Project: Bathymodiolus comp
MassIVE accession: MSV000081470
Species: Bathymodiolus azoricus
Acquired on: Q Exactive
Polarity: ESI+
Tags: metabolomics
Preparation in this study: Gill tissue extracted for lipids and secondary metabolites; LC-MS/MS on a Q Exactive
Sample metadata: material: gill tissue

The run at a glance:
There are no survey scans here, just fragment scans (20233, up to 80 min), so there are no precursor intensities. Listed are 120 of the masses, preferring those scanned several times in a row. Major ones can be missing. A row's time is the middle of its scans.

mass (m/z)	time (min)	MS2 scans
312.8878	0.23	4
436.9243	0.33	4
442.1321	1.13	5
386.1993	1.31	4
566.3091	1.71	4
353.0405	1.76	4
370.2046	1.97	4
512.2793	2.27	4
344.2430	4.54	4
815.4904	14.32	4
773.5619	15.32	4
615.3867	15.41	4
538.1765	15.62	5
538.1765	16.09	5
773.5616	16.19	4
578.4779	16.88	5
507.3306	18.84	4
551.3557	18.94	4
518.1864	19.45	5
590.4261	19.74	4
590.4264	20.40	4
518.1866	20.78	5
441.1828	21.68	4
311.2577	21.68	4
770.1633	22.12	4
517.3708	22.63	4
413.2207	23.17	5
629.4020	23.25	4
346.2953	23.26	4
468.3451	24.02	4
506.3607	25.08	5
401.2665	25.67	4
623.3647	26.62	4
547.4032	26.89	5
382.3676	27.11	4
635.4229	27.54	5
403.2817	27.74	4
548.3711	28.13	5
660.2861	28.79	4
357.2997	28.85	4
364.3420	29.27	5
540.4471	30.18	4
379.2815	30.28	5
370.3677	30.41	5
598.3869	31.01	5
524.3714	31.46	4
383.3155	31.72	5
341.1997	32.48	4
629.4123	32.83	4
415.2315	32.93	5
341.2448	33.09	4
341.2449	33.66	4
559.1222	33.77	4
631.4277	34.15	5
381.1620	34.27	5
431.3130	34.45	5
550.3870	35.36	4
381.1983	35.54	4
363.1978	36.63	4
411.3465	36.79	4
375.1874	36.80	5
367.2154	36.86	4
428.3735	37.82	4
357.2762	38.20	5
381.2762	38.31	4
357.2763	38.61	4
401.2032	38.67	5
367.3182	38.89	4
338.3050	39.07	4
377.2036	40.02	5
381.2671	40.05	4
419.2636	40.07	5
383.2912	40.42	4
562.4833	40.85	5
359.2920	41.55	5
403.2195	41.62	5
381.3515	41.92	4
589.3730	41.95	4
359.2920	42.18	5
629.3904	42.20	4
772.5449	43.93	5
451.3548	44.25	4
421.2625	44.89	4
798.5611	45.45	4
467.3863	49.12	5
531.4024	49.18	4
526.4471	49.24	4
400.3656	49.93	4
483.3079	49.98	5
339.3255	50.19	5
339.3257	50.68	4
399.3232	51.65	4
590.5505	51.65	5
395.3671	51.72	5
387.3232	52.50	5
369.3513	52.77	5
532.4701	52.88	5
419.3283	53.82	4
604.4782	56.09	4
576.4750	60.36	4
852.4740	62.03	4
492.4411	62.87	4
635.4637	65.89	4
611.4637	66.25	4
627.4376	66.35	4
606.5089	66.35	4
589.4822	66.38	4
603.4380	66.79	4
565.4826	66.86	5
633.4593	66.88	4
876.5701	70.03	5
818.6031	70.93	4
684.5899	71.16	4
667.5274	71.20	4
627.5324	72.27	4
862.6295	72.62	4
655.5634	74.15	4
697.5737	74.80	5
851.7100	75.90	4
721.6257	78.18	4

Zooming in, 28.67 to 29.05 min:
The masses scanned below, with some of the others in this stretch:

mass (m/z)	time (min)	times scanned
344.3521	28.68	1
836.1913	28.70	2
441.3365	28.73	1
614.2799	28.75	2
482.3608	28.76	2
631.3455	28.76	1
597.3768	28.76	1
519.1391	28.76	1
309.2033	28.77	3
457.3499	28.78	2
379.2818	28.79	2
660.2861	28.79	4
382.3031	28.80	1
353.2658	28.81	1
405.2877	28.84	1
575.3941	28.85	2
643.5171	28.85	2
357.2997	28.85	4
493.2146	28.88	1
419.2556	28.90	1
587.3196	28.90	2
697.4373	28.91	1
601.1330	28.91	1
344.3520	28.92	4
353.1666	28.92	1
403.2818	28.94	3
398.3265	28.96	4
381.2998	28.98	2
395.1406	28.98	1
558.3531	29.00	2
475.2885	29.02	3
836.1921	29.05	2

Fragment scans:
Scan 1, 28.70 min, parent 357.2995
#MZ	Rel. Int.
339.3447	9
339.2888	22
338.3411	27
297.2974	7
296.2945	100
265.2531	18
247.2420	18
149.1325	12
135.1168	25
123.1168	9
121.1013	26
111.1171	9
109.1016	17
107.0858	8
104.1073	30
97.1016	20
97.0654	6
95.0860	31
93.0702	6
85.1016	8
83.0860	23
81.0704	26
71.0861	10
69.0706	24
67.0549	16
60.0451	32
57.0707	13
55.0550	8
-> Composition C21H41O4+; not identified further. Class: Glycerolipids.
Peak assignments: 265.2531 = C18H33O+ loss of C3H8O3 | 247.2420 = C18H31+ | 149.1325 = C11H17+ | 135.1168 = C10H15+ | 123.1168 = C9H15+ | 121.1013 = C9H13+ | 111.1171 = C8H15+ | 109.1016 = C8H13+ | 107.0858 = C8H11+ | 97.1016 = C7H13+ | 97.0654 = C6H9O+ | 95.0860 = C7H11+ | 93.0702 = C7H9+ | 85.1016 = C6H13+ | 83.0860 = C6H11+ | 81.0704 = C6H9+ | 71.0861 = C5H11+ | 69.0706 = C5H9+ | 67.0549 = C5H7+ | 57.0707 = C4H9+ | 55.0550 = C4H7+

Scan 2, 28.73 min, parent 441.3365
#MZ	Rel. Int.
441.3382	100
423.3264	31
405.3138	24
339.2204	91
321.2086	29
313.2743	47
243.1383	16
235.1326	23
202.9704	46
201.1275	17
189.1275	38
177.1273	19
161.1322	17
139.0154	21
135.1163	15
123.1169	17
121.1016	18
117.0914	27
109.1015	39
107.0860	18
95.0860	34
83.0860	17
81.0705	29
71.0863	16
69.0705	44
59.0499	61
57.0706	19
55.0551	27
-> Ion C29H45O3+, likely [M+H]+ of C29H44O3; structure open.
Peak assignments: 441.3382 = precursor | 423.3264 = C29H43O2+ loss of H2O | 313.2743 = C19H37O3+ | 243.1383 = C16H19O2+ | 235.1326 = C14H19O3+ | 201.1275 = C14H17O+ | 189.1275 = C13H17O+ | 177.1273 = C12H17O+ | 161.1322 = C12H17+ | 135.1163 = C10H15+ | 123.1169 = C9H15+ | 121.1016 = C9H13+ | 117.0914 = C6H13O2+ | 109.1015 = C8H13+ | 107.0860 = C8H11+ | 95.0860 = C7H11+ | 83.0860 = C6H11+ | 81.0705 = C6H9+ | 71.0863 = C5H11+ | 69.0705 = C5H9+ | 59.0499 = C3H7O+ | 57.0706 = C4H9+ | 55.0551 = C4H7+

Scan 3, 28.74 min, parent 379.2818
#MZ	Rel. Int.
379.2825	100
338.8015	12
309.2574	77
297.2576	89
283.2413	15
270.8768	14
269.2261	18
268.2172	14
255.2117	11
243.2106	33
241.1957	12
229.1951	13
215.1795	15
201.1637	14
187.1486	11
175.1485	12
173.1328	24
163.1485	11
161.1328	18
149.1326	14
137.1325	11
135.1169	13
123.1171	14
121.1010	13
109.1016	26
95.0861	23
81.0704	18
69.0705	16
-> Ion C21H40NaO4+, likely [M+Na]+ of C21H40O4; structure open.
Peak assignments: 379.2825 = precursor | 255.2117 = C19H27+ | 243.2106 = C18H27+ | 241.1957 = C18H25+ | 201.1637 = C15H21+ | 187.1486 = C14H19+ | 175.1485 = C13H19+ | 173.1328 = C13H17+ | 163.1485 = C12H19+ | 161.1328 = C12H17+ | 149.1326 = C11H17+ | 137.1325 = C10H17+ | 135.1169 = C10H15+ | 123.1171 = C9H15+ | 121.1010 = C9H13+ | 109.1016 = C8H13+ | 95.0861 = C7H11+ | 81.0704 = C6H9+ | 69.0705 = C5H9+

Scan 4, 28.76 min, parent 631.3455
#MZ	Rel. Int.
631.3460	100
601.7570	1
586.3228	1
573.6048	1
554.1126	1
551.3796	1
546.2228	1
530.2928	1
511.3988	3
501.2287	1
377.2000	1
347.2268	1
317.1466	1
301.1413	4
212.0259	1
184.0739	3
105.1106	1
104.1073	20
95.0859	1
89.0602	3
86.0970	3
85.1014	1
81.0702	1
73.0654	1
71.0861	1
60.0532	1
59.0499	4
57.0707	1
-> Fragments with one fitting formula: 104.1073 C5H14NO+, 89.0602 C4H9O2+, 86.0970 C5H12N+, 71.0861 C5H11+, 59.0499 C3H7O+. Often a marker: 104.1073 (choline); isomers are possible.

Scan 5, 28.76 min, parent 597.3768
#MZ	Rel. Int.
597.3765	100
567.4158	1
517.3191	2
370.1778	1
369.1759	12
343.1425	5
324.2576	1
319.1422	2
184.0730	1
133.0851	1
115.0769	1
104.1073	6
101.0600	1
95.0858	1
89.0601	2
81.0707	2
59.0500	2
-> Composition C34H54NaO7+; not identified further. This ion alone may not settle the call.

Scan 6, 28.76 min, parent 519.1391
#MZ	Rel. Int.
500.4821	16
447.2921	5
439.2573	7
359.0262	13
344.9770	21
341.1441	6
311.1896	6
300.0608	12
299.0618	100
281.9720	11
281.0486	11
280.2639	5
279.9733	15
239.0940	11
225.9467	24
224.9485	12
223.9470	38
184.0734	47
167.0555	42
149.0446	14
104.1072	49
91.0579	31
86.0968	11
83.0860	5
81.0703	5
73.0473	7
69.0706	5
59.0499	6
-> Fragments with one fitting formula: 104.1072 C5H14NO+, 86.0968 C5H12N+, 83.0860 C6H11+, 81.0703 C6H9+, 69.0706 C5H9+, 59.0499 C3H7O+. Often a marker: 104.1072 (choline); isomers are possible.

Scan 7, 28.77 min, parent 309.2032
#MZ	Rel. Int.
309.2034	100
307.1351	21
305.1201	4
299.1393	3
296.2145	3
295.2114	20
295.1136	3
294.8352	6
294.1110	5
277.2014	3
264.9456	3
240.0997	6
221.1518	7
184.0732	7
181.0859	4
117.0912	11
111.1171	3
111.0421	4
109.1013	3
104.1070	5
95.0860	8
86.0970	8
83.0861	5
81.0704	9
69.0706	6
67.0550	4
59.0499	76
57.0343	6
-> Fragments with one fitting formula: 117.0912 C6H13O2+, 104.1070 C5H14NO+, 95.0860 C7H11+, 86.0970 C5H12N+, 83.0861 C6H11+, 81.0704 C6H9+, 69.0706 C5H9+, 67.0550 C5H7+.

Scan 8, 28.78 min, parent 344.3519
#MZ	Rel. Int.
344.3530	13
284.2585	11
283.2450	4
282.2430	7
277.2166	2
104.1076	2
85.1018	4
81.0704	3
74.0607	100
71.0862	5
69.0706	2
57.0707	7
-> Ion formula probably C21H46NO2+.
Peak assignments: 344.3530 = precursor | 85.1018 = C6H13+ | 74.0607 = C3H8NO+ | 71.0862 = C5H11+ | 57.0707 = C4H9+

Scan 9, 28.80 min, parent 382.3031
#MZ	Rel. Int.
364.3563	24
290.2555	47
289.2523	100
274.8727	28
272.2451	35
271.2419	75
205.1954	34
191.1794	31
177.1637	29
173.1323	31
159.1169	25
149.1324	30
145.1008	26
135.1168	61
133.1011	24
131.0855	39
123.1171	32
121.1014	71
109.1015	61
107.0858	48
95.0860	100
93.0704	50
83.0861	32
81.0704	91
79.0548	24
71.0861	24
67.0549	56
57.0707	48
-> Ion formula probably C23H41O4+. The selected precursor is its M+1 isotope peak.

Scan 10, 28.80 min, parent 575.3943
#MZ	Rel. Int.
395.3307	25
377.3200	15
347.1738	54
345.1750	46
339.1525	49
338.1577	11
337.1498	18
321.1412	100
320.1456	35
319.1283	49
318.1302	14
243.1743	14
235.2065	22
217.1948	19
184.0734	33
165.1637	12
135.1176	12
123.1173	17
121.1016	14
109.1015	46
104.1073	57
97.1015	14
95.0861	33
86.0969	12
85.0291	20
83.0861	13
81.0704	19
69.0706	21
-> Fragments with one fitting formula: 165.1637 C12H21+, 135.1176 C10H15+, 123.1173 C9H15+, 121.1016 C9H13+, 109.1015 C8H13+, 104.1073 C5H14NO+, 97.1015 C7H13+, 95.0861 C7H11+, 86.0969 C5H12N+, 85.0291 C4H5O2+, 83.0861 C6H11+, 81.0704 C6H9+, 69.0706 C5H9+. Often a marker: 104.1073 (choline); isomers are possible.

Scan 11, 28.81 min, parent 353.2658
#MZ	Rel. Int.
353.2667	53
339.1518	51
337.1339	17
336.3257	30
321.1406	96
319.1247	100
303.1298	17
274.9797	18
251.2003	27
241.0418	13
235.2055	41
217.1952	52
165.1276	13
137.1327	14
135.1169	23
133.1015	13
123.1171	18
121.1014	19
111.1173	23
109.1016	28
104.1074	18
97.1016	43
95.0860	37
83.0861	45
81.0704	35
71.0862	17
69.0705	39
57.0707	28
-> Fragments with one fitting formula: 137.1327 C10H17+, 135.1169 C10H15+, 133.1015 C10H13+, 123.1171 C9H15+, 121.1014 C9H13+, 111.1173 C8H15+, 109.1016 C8H13+, 104.1074 C5H14NO+, 97.1016 C7H13+, 95.0860 C7H11+, 83.0861 C6H11+, 81.0704 C6H9+, 71.0862 C5H11+, 69.0705 C5H9+. Often a marker: 104.1074 (choline); isomers are possible.

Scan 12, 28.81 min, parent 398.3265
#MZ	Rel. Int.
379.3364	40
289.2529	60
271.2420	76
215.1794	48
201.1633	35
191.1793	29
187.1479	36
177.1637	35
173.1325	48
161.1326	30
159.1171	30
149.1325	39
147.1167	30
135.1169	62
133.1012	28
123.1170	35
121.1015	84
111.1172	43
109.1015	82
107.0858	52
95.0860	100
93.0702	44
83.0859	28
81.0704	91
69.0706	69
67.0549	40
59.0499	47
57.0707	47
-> Likely the lipid MG 20:3 (C23H40O4, [M+NH4]+).
Peak assignments: 289.2529 = C20H33O+ | 271.2420 = C20H31+ | 215.1794 = C16H23+ | 191.1793 = C14H23+ | 187.1479 = C14H19+ | 177.1637 = C13H21+ | 173.1325 = C13H17+ | 161.1326 = C12H17+ | 159.1171 = C12H15+ | 149.1325 = C11H17+ | 147.1167 = C11H15+ | 135.1169 = C10H15+ | 133.1012 = C10H13+ | 123.1170 = C9H15+ | 121.1015 = C9H13+ | 111.1172 = C8H15+ | 109.1015 = C8H13+ | 107.0858 = C8H11+ | 95.0860 = C7H11+ | 93.0702 = C7H9+ | 83.0859 = C6H11+ | 81.0704 = C6H9+ | 69.0706 = C5H9+ | 67.0549 = C5H7+ | 59.0499 = C3H7O+ | 57.0707 = C4H9+

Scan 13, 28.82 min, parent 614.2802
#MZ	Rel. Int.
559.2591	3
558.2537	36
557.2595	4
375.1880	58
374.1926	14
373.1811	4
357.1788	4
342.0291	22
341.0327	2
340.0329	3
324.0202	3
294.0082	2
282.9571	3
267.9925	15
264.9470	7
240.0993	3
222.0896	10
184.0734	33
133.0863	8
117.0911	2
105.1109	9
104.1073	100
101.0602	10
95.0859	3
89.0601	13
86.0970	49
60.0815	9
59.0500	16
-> Fragments with one fitting formula: 133.0863 C6H13O3+, 104.1073 C5H14NO+, 101.0602 C5H9O2+, 89.0601 C4H9O2+, 86.0970 C5H12N+, 60.0815 C3H10N+. Often a marker: 104.1073 (choline); isomers are possible.

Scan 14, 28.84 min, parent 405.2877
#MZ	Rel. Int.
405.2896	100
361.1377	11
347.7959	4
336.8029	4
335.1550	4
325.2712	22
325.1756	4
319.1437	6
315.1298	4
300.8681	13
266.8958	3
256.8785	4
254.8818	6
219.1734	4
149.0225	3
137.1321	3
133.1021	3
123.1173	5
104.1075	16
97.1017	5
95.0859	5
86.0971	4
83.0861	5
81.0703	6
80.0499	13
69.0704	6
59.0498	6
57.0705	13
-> Fragments with one fitting formula: 133.1021 C10H13+, 123.1173 C9H15+, 104.1075 C5H14NO+, 97.1017 C7H13+, 95.0859 C7H11+, 86.0971 C5H12N+, 83.0861 C6H11+, 81.0703 C6H9+, 80.0499 C5H6N+, 69.0704 C5H9+, 59.0498 C3H7O+, 57.0705 C4H9+. Often a marker: 104.1075 (choline), 86.0971 (leucine or isoleucine immonium); isomers are possible.

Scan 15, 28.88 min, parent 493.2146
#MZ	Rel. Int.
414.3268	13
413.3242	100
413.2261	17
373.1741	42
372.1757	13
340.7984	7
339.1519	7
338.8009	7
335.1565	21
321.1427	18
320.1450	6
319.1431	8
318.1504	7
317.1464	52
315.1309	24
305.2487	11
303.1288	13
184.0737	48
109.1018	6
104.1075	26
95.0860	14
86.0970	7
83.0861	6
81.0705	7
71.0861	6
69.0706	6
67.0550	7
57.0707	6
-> Fragments with one fitting formula: 109.1018 C8H13+, 104.1075 C5H14NO+, 95.0860 C7H11+, 86.0970 C5H12N+, 83.0861 C6H11+, 81.0705 C6H9+, 71.0861 C5H11+, 69.0706 C5H9+, 67.0550 C5H7+. Often a marker: 104.1075 (choline); isomers are possible.

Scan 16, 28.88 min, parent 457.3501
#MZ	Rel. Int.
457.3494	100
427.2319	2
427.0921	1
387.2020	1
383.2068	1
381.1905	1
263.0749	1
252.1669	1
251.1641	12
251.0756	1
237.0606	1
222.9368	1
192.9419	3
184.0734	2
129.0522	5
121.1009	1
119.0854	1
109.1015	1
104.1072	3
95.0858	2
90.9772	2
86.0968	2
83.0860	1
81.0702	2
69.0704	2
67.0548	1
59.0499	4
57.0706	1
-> Fragments with one fitting formula: 121.1009 C9H13+, 119.0854 C9H11+, 109.1015 C8H13+, 104.1072 C5H14NO+, 95.0858 C7H11+, 86.0968 C5H12N+, 83.0860 C6H11+, 81.0702 C6H9+, 69.0704 C5H9+, 67.0548 C5H7+, 59.0499 C3H7O+, 57.0706 C4H9+. Often a marker: 104.1072 (choline); isomers are possible.

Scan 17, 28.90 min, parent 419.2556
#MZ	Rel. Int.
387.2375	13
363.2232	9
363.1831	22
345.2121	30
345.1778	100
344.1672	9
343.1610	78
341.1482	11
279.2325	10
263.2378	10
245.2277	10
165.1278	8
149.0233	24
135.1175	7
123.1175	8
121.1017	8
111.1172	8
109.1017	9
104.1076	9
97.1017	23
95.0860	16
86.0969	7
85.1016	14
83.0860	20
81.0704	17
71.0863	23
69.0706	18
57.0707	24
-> Composition C23H40KO4+; not identified further. This ion alone may not settle the call.

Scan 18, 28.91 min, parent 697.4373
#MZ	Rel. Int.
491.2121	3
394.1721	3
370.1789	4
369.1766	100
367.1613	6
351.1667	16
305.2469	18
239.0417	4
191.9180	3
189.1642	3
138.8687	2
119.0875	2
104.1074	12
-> Fragments with one fitting formula: 104.1074 C5H14NO+. Tentative formulas, best first: C35H61N4O10+, score 0.22.

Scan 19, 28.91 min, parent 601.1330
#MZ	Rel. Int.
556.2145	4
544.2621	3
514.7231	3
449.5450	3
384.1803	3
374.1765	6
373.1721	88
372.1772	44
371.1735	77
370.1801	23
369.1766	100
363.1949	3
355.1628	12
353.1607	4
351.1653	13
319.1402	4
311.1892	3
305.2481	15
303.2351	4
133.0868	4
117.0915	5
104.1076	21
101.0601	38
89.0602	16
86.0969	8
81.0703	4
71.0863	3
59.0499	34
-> Fragments with one fitting formula: 117.0915 C6H13O2+, 104.1076 C5H14NO+, 101.0601 C5H9O2+, 89.0602 C4H9O2+, 86.0969 C5H12N+, 59.0499 C3H7O+. Often a marker: 104.1076 (choline), 89.0602 (polyethylene glycol unit); isomers are possible.

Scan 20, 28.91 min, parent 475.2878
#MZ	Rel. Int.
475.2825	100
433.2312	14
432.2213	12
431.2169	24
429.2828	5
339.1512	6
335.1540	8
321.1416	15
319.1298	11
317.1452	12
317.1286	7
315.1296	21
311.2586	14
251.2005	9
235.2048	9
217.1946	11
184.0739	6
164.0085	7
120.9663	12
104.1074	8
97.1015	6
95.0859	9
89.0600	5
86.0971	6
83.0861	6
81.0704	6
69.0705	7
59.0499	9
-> Precursor loses CH2O2 to 429.2828. Fragments with one fitting formula: 104.1074 C5H14NO+, 97.1015 C7H13+, 95.0859 C7H11+, 89.0600 C4H9O2+, 86.0971 C5H12N+, 83.0861 C6H11+, 81.0704 C6H9+, 69.0705 C5H9+. Often a marker: 104.1074 (choline), 89.0600 (polyethylene glycol unit); isomers are possible.

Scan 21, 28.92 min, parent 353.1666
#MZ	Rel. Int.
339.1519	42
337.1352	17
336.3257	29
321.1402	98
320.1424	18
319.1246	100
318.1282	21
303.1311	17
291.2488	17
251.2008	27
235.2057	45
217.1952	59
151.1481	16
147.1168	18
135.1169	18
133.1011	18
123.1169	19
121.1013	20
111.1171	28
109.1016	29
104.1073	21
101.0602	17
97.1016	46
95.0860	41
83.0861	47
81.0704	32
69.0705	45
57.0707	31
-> Fragments with one fitting formula: 151.1481 C11H19+, 147.1168 C11H15+, 135.1169 C10H15+, 133.1011 C10H13+, 123.1169 C9H15+, 121.1013 C9H13+, 111.1171 C8H15+, 109.1016 C8H13+, 104.1073 C5H14NO+, 101.0602 C5H9O2+, 97.1016 C7H13+, 95.0860 C7H11+, 83.0861 C6H11+, 81.0704 C6H9+, 69.0705 C5H9+. Often a marker: 104.1073 (choline); isomers are possible.

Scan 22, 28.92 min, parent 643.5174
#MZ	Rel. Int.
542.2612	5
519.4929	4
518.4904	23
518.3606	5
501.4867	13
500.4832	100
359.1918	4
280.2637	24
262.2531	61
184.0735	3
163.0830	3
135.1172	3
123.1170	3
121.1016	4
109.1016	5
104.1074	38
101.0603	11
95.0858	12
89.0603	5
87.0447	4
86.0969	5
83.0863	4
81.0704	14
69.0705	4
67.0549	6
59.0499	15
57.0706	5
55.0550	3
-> Tentatively CCCCCCCCCC=CCCC=CC(O)C(COP(=O)(O)CCN)NC(=O)CCCCCCCCCCCCCCC or a related isomer (C36H71N2O5P, [M+H]+).
Ranked candidates for C36H71N2O5P [M+H]+: CCCCCCCCCC=CCCC=CC(O)C(COP(=O)(O)CCN)NC(=O)CCCCCCCCCCCCCCC: 37% | something else: 63%
Peak assignments: 500.4832 = C34H62NO+ | 280.2637 = C18H34NO+ | 262.2531 = C18H32N+ | 109.1016 = C8H13+ | 104.1074 = C5H14NO+ | 101.0603 = C5H9O2+ | 95.0858 = C7H11+ | 87.0447 = C4H7O2+ | 86.0969 = C5H12N+ | 81.0704 = C6H9+ | 69.0705 = C5H9+ | 67.0549 = C5H7+ | 59.0499 = C3H7O+ | 57.0706 = C4H9+

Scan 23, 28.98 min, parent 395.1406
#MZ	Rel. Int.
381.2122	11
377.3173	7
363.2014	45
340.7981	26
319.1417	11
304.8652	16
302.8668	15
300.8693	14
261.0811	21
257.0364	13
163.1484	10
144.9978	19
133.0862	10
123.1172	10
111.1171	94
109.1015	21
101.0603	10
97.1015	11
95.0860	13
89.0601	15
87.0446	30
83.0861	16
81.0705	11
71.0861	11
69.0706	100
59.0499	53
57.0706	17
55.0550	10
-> Fragments with one fitting formula: 163.1484 C12H19+, 133.0862 C6H13O3+, 123.1172 C9H15+, 111.1171 C8H15+, 109.1015 C8H13+, 101.0603 C5H9O2+, 97.1015 C7H13+, 95.0860 C7H11+, 89.0601 C4H9O2+, 87.0446 C4H7O2+, 83.0861 C6H11+, 81.0705 C6H9+, 71.0861 C5H11+, 69.0706 C5H9+, 57.0706 C4H9+. Often a marker: 89.0601 (polyethylene glycol unit); isomers are possible.

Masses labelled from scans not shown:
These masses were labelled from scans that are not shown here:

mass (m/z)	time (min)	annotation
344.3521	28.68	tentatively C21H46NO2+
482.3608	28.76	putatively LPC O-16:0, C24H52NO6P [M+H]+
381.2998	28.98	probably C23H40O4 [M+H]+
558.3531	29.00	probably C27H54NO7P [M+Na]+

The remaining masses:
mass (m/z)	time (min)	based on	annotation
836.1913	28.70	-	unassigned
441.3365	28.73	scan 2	probably C29H44O3 [M+H]+
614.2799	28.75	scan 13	unassigned
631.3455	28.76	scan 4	unassigned
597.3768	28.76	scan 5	probably C34H54NaO7+
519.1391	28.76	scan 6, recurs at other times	unassigned (perhaps background, or a peak's tail)
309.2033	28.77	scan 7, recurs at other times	unassigned (perhaps background, or a peak's tail)
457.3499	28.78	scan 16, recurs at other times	unassigned (perhaps background, or a peak's tail)
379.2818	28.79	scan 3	probably C21H40O4 [M+Na]+
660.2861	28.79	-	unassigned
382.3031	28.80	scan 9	perhaps an isotope peak of C23H41O4+
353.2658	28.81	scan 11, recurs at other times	unassigned (perhaps background, or a peak's tail)
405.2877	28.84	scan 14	unassigned
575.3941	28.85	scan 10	unassigned
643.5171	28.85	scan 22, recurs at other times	tentatively CCCCCCCCCC=CCCC=CC(O)C(COP(=O)(O)CCN)NC(=O)CCCCCCCCCCCCCCC or an isomer, C36H71N2O5P [M+H]+ (perhaps background, or a peak's tail)
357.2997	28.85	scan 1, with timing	probably [M+H]+ of the molecule that gives 379.2818 (C21H40O4)
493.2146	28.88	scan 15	unassigned
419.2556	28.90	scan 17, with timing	probably [M+K]+ of the molecule that gives 381.2998 (C23H40O4)
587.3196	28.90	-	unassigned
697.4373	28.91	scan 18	unassigned
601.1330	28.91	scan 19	unassigned
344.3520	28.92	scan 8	tentatively C21H46NO2+
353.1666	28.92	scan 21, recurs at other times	unassigned (perhaps background, or a peak's tail)
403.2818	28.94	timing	probably [M+Na]+ of the molecule that gives 381.2998 (C23H40O4)
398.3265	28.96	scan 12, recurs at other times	likely MG 20:3, C23H40O4 [M+NH4]+ (perhaps background, or a peak's tail)
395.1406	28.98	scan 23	unassigned
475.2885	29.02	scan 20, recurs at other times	unassigned (perhaps background, or a peak's tail)
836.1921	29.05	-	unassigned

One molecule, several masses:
- At 28.79 min, 2 masses probably come from one molecule, C21H40O4: 379.2818 [M+Na]+ and 357.2997 [M+H]+.
- At 28.98 min, 3 masses probably come from one molecule, C23H40O4: 381.2998 [M+H]+, 403.2818 [M+Na]+ and 419.2556 [M+K]+.